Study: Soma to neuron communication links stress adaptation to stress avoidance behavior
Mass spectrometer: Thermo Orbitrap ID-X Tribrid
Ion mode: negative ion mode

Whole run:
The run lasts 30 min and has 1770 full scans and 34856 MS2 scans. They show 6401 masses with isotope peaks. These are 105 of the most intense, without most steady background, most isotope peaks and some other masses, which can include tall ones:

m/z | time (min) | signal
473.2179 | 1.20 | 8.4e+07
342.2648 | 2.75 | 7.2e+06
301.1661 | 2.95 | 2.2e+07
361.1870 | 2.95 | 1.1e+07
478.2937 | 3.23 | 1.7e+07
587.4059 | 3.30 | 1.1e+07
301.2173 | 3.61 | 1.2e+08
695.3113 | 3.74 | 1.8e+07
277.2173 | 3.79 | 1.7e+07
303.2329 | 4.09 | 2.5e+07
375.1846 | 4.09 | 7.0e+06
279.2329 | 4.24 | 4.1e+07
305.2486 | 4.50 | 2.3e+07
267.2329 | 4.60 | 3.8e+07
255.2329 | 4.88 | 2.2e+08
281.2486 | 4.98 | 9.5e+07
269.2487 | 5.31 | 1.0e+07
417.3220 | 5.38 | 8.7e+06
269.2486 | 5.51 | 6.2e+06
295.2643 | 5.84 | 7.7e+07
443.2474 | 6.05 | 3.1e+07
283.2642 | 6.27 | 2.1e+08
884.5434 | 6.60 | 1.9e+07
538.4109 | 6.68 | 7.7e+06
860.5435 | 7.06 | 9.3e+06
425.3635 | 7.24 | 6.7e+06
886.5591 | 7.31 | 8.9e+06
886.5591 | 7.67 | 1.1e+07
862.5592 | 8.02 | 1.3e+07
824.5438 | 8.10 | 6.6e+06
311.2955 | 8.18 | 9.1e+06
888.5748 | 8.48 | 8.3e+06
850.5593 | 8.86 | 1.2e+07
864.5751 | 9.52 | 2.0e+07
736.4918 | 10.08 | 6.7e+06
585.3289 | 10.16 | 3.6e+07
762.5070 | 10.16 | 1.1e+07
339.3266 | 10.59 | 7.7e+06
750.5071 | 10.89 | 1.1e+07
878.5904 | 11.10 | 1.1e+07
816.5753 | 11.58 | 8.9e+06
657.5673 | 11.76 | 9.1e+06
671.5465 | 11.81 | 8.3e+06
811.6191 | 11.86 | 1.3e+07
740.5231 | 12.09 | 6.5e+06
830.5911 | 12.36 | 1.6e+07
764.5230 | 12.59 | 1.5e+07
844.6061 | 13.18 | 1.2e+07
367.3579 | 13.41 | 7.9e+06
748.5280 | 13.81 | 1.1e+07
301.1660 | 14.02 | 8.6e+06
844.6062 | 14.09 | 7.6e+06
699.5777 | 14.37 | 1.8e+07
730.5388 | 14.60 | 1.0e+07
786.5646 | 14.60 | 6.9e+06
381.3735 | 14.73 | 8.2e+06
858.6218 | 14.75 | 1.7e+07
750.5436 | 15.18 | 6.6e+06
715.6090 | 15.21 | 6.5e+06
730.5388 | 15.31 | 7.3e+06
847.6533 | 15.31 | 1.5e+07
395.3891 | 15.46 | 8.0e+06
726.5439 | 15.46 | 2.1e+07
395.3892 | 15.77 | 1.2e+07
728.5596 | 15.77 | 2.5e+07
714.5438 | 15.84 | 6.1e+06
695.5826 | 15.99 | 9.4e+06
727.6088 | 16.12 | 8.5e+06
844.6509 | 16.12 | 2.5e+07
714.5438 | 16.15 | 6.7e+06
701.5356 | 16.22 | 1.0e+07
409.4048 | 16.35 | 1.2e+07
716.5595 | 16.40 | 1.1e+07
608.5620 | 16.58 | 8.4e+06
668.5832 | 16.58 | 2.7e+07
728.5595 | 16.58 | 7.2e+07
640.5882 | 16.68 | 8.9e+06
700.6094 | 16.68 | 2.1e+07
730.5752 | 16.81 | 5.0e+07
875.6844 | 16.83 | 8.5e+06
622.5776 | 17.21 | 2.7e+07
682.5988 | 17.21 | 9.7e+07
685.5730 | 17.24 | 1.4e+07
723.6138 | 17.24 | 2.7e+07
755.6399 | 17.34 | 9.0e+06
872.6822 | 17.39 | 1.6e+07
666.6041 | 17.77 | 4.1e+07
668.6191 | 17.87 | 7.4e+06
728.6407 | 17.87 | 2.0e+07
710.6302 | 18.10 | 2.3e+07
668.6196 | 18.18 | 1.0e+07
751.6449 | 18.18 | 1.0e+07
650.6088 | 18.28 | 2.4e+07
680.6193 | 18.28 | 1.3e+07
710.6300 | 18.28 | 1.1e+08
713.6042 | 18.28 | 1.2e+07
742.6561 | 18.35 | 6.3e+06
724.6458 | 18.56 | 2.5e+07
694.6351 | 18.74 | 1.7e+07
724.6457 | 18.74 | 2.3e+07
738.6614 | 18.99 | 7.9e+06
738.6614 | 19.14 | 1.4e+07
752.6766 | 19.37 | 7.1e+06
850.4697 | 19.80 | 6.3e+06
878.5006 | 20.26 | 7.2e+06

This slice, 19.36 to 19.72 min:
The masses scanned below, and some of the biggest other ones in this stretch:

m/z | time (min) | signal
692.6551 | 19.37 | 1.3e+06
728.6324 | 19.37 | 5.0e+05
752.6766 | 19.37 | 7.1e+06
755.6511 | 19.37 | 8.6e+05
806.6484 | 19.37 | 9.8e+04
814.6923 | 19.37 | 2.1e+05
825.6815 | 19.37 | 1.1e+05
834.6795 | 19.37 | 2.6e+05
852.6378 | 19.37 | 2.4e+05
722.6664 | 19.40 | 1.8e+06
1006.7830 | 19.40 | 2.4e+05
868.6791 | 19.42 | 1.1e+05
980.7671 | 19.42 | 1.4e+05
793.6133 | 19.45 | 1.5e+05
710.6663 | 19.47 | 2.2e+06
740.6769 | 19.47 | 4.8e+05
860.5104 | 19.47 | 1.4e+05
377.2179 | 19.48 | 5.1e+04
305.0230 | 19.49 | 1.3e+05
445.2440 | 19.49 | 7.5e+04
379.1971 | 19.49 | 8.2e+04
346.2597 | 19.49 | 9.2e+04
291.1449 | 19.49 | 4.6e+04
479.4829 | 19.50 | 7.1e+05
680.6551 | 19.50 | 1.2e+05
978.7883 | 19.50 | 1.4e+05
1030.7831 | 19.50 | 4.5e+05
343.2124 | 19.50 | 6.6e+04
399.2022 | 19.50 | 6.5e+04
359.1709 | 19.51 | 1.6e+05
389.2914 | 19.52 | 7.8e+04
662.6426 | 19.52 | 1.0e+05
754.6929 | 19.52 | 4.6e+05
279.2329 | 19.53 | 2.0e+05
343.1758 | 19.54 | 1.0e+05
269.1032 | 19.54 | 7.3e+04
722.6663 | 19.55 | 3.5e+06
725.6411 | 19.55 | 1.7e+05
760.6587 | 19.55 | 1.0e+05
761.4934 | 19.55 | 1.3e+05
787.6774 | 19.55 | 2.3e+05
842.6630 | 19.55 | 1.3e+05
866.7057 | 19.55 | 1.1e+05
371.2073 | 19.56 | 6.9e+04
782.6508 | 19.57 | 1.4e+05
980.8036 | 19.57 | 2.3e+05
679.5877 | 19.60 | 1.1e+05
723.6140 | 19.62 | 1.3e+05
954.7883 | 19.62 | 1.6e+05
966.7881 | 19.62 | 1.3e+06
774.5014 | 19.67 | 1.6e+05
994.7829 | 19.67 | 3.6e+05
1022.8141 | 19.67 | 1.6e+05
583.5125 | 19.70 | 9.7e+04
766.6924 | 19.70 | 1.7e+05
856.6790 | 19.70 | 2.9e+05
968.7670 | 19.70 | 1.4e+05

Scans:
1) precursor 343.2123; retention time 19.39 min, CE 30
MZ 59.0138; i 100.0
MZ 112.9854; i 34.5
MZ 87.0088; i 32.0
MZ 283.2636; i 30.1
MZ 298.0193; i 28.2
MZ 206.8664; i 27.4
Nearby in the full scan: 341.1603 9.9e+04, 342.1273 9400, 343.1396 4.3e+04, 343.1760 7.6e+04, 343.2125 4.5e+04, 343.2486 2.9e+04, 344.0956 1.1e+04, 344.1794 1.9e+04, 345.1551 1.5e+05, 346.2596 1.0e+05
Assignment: Ion formula C18H31O6-; adduct and structure open. A better scan would help confirm this. The spectrum may be mixed.
Fragment ions: 59.0138: C2H3O2-; 87.0088: C3H3O3-

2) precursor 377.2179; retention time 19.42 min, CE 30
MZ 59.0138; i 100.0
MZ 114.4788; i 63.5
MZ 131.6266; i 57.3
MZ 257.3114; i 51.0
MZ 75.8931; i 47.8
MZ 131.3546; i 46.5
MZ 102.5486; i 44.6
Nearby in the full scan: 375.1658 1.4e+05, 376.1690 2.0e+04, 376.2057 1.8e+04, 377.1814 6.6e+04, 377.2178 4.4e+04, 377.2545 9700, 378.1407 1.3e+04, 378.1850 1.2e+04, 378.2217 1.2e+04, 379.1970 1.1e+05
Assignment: Tentative composition C18H33O8-. A better scan would help confirm this. Much of the strong signal is not assigned to this ion. The spectrum may be mixed.

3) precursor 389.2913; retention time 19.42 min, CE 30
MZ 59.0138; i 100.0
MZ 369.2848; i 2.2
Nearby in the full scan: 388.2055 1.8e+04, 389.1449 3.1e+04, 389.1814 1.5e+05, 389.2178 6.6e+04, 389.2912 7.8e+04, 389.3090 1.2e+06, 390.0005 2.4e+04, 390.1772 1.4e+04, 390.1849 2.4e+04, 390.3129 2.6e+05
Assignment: Ion formula C21H41O6-; adduct and structure open. A better scan would help confirm this. The spectrum may be mixed.
Fragment ions: 59.0138: C2H3O2-

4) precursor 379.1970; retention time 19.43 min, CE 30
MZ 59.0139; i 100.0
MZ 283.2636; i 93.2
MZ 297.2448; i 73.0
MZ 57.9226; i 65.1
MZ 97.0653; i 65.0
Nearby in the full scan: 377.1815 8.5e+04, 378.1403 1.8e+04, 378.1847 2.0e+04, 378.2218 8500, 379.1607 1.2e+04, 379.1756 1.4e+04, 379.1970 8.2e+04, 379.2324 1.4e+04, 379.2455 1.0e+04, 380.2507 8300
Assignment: Tentative composition C17H31O9-. A better scan would help confirm this. Much of the strong signal is not assigned to this ion.

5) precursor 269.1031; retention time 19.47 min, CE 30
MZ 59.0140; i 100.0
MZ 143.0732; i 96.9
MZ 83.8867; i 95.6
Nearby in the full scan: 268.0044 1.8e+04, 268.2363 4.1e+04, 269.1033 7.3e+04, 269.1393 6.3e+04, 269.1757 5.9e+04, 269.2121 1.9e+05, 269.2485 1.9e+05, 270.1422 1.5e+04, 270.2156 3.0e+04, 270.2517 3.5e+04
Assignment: Tentative composition C13H17O6-. This ion alone may not settle the call. The spectrum may be mixed.

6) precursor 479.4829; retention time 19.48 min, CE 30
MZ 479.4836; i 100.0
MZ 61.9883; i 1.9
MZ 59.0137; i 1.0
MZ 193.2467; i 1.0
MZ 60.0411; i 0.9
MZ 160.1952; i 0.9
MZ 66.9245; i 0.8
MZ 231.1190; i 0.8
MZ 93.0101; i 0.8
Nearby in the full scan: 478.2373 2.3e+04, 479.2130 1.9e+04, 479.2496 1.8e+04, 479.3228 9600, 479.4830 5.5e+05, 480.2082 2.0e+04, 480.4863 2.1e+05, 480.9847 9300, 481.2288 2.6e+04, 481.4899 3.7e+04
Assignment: Tentative composition C32H63O2-.

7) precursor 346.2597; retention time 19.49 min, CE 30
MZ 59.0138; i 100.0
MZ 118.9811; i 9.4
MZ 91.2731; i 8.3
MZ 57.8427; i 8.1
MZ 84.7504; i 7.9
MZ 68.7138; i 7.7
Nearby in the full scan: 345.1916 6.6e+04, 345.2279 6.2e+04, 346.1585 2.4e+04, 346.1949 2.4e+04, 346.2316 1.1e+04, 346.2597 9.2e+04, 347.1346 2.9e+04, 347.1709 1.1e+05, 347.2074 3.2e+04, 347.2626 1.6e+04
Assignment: Ion formula C18H36NO5-; adduct and structure open. A better scan would help confirm this.
Fragment ions: 59.0138: C2H3O2-

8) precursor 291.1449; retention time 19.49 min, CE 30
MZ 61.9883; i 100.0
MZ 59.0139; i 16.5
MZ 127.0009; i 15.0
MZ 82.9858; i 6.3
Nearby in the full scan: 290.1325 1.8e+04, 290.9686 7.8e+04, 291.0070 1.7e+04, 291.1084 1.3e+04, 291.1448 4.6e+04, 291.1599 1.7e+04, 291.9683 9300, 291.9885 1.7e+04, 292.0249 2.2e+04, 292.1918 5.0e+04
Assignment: Ion formula C13H23O7-; adduct and structure open. This ion alone may not settle the call. Much of the strong signal is not assigned to this ion. The spectrum may be mixed.

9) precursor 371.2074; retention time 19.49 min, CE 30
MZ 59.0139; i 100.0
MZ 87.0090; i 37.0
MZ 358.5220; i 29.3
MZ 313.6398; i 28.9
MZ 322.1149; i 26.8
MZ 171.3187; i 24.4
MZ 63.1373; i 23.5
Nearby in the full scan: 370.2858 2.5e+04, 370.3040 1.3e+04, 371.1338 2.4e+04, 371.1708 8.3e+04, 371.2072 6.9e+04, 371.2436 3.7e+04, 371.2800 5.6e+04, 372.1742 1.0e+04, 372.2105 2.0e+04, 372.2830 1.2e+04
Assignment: Ion formula C19H31O7-; adduct and structure open. The spectrum may be mixed.
Fragment ions: 59.0139: C2H3O2-; 87.0090: C3H3O3-

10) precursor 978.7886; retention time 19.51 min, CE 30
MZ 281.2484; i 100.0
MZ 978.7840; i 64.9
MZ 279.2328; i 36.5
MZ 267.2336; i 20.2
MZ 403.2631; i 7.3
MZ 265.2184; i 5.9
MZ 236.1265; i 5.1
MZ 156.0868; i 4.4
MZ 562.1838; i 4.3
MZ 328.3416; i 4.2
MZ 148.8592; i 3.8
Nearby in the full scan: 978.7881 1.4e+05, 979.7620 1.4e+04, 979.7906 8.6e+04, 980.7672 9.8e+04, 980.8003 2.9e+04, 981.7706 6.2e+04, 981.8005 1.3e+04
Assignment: Likely formula C58H110NO8P ([M-H]-, ion C58H109NO8P-).
Fragment ions: 267.2336: C17H31O2-; 279.2328: C18H31O2-; 281.2484: C18H33O2-; 403.2631: C28H35O2-; 978.7840: C58H109NO8P- (precursor)
Chance of each structure for C58H110NO8P [M-H]-: 0.19 CCCCCCCCC=CCCCCCCCC(=O)NCCOP(=O)(O)OCC(COC=CCCCCCCCCCCCCC(C)C)OC(=O)CCCCC=CCCCCCCCCCCC; 0.04 CCCCCCCCC=CCCCCCCC=COCC(COP(=O)(O)OCCNC(=O)CCCCCCCC=CCCCCCCCC)OC(=O)CCCCCCCCCCCCCCCC; 0.77 something else

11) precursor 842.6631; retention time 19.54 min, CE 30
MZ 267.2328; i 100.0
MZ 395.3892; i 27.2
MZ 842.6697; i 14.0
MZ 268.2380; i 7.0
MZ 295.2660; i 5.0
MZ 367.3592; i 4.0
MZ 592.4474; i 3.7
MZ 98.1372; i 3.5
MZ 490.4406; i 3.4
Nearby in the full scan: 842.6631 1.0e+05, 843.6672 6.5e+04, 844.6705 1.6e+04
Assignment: Likely formula C48H94NO8P ([M-H]-, ion C48H93NO8P-).
Fragment ions: 267.2328: C17H31O2-; 367.3592: C24H47O2-; 395.3892: C26H51O2-; 842.6697: C48H93NO8P- (precursor)

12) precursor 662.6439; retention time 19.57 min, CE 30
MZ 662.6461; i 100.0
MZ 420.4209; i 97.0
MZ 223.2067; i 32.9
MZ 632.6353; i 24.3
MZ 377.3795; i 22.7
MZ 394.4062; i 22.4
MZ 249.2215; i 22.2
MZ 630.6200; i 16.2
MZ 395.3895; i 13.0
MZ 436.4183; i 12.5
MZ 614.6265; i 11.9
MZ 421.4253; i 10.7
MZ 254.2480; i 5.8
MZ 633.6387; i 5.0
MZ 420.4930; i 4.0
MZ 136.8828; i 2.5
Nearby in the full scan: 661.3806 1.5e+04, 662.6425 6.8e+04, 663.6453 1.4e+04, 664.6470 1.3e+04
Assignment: Likely formula C43H85NO3 ([M-H]-, ion C43H84NO3-).
Fragment ions: 223.2067: C15H27O-; 249.2215: C17H29O-; 254.2480: C16H32NO-; 377.3795: C26H49O-; 394.4062: C26H52NO-; 395.3895: C26H51O2-; 420.4209: C28H54NO-; 630.6200: C42H80NO2- loss of CH4O; 632.6353: C42H82NO2- loss of CH2O; 662.6461: C43H84NO3- (precursor)

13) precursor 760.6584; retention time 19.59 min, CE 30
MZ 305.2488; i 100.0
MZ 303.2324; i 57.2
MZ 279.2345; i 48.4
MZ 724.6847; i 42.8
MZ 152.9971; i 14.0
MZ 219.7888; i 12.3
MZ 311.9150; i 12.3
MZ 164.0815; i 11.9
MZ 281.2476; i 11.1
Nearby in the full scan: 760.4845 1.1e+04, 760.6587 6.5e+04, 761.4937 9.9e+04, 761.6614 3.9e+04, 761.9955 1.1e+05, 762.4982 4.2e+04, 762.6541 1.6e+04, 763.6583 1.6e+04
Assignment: Tentative composition C45H91ClNO5-. This ion alone may not settle the call.
Fragment ions: 303.2324: C20H31O2-; 305.2488: C20H33O2-

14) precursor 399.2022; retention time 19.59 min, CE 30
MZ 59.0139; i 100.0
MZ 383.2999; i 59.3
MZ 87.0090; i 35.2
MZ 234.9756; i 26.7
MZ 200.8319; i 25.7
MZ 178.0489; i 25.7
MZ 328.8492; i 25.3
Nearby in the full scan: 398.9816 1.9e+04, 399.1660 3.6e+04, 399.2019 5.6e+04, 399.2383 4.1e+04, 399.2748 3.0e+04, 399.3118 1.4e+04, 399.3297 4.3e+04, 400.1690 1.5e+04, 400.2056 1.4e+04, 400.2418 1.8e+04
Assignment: Tentative composition C20H31O8-. The spectrum may be mixed.
Fragment ions: 59.0139: C2H3O2-; 87.0090: C3H3O3-

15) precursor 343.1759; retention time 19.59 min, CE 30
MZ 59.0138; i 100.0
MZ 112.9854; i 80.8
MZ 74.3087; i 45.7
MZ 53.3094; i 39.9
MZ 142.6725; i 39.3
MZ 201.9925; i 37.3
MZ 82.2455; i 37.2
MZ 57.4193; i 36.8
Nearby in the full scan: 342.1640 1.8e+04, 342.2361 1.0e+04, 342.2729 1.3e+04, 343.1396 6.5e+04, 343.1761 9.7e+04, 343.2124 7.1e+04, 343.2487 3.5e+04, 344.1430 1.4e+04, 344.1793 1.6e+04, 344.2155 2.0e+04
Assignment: Tentative composition C17H27O7-. Much of the strong signal is not assigned to this ion. The spectrum may be mixed.

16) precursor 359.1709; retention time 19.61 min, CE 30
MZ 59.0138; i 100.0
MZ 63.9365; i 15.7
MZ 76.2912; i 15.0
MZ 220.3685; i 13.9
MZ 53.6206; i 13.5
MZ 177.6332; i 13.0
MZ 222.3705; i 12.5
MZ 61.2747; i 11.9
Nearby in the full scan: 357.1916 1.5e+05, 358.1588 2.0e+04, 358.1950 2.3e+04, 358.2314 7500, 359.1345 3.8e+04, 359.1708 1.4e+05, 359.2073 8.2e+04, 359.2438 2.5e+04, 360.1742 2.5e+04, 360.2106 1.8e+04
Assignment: Ion formula C17H27O8-; adduct and structure open. A better scan would help confirm this. The spectrum may be mixed.
Fragment ions: 59.0138: C2H3O2-

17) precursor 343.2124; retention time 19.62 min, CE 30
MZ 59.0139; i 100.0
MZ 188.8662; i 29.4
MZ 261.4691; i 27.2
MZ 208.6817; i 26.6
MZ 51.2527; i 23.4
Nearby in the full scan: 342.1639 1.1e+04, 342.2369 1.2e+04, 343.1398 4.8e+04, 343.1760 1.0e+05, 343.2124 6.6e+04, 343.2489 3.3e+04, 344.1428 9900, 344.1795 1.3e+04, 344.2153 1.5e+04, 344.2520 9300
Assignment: Ion formula C18H31O6-; adduct and structure open. A better scan would help confirm this. Much of the strong signal is not assigned to this ion. The spectrum may be mixed.

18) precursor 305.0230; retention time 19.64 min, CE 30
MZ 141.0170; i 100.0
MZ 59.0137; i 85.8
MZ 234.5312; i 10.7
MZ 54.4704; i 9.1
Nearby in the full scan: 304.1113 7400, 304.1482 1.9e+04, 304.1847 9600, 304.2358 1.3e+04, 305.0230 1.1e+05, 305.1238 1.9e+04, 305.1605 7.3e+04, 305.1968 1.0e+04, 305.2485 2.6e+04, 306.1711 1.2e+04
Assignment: Likely salt cluster ion: C8H12O8Na3-. The spectrum may be mixed.

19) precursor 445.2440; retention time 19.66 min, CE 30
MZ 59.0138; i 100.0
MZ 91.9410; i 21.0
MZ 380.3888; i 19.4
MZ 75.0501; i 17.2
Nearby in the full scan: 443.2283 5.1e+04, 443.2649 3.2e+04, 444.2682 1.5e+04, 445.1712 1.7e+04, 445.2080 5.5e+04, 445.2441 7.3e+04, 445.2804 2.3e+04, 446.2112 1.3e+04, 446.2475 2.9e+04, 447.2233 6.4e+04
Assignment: Tentative composition C22H37O9-. A better scan would help confirm this. The spectrum may be mixed.
Fragment ions: 59.0138: C2H3O2-

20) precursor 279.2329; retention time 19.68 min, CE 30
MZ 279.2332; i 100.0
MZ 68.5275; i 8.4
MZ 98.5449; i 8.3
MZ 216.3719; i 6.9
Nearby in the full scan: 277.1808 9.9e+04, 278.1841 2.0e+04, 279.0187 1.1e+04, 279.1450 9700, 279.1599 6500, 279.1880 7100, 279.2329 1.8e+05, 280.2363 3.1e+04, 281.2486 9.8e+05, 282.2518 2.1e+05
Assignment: Tentative composition C18H31O2-. May be an in-source fragment.

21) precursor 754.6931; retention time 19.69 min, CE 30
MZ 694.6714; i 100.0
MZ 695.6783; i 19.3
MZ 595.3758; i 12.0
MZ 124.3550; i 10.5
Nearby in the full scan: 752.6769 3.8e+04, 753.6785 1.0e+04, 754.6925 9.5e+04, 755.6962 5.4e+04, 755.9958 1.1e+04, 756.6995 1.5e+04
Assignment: Probably Cer 44:0;O3, C44H89NO4, as [M+CH3COO]-.
Fragment ions: 694.6714: C44H88NO4- loss of C2H4O2

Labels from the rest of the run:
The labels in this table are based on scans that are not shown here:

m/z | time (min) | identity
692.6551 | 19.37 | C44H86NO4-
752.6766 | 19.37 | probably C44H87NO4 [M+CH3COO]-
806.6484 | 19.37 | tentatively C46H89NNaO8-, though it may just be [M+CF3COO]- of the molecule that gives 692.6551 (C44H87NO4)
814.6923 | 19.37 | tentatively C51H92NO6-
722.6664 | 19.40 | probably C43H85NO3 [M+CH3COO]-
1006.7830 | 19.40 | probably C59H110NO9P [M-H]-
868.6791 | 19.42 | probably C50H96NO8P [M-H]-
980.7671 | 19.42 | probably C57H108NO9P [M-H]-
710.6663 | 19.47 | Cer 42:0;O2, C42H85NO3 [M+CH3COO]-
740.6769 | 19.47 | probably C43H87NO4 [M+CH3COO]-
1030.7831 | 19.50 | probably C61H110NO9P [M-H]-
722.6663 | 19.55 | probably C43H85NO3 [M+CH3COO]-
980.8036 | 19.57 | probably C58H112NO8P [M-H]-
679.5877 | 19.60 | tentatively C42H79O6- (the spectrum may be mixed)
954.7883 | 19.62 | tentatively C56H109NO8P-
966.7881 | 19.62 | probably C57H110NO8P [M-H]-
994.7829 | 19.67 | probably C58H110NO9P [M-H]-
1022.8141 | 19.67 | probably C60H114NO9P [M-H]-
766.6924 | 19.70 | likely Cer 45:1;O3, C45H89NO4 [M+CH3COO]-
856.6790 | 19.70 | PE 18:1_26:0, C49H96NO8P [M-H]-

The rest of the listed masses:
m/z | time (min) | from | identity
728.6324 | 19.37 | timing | probably [M+Cl]- of the molecule that gives 692.6551 (C44H87NO4)
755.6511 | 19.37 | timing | probably [M+NO3]- of the molecule that gives 692.6551 (C44H87NO4)
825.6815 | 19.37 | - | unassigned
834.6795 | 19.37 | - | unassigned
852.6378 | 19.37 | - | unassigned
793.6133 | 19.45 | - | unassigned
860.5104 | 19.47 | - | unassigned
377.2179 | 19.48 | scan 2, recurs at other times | tentatively C18H33O8- (the spectrum may be mixed) (perhaps background, or a peak's tail)
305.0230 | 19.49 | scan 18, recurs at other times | probably a salt cluster ion (perhaps background, or a peak's tail)
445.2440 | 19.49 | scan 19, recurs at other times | tentatively C22H37O9- (the spectrum may be mixed) (perhaps background, or a peak's tail)
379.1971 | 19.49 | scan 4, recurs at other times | tentatively C17H31O9- (the spectrum may be mixed) (perhaps background, or a peak's tail)
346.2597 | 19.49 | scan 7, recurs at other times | probably C18H36NO5- (perhaps background, or a peak's tail)
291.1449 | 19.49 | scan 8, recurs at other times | probably C13H23O7- (the spectrum may be mixed) (perhaps background, or a peak's tail)
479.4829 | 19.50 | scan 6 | tentatively C32H63O2-
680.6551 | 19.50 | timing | probably [M-H]- of the molecule that gives 740.6769 (C43H87NO4)
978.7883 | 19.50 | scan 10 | probably C58H110NO8P [M-H]-
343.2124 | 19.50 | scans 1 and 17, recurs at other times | probably C18H31O6- (the spectrum may be mixed) (perhaps background, or a peak's tail)
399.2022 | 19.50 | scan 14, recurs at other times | tentatively C20H31O8- (the spectrum may be mixed) (perhaps background, or a peak's tail)
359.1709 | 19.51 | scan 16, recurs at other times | probably C17H27O8- (the spectrum may be mixed) (perhaps background, or a peak's tail)
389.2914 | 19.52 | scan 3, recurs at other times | probably C21H41O6- (the spectrum may be mixed) (perhaps background, or a peak's tail)
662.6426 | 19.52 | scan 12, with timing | probably [M-H]- of the molecule that gives 722.6663 (C43H85NO3)
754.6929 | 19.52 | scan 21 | likely Cer 44:0;O3, C44H89NO4 [M+CH3COO]-
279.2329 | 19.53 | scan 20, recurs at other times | tentatively C18H31O2- (perhaps background, or a peak's tail)
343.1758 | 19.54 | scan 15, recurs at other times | tentatively C17H27O7- (the spectrum may be mixed) (perhaps background, or a peak's tail)
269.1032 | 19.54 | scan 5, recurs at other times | tentatively C13H17O6- (the spectrum may be mixed) (perhaps background, or a peak's tail)
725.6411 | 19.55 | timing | probably [M+NO3]- of the molecule that gives 722.6663 (C43H85NO3)
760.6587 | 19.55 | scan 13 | tentatively C45H91ClNO5-
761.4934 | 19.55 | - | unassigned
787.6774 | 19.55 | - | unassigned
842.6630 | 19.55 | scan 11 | probably C48H94NO8P [M-H]-
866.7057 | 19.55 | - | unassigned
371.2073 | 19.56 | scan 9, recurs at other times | C19H31O7- (the spectrum may be mixed) (perhaps background, or a peak's tail)
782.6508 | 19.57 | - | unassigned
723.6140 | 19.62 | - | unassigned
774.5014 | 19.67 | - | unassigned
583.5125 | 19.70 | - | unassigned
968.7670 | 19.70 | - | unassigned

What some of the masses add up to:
- At 19.37 min, 3 masses probably come from one molecule, C44H87NO4: 692.6551 [M-H]-, 728.6324 [M+Cl]- and 755.6511 [M+NO3]-.
- At 19.47 min, 2 masses probably come from one molecule, C43H87NO4: 740.6769 [M+CH3COO]- and 680.6551 [M-H]-.
- At 19.55 min, 3 masses probably come from one molecule, C43H85NO3: 722.6663 [M+CH3COO]-, 662.6426 [M-H]- and 725.6411 [M+NO3]-.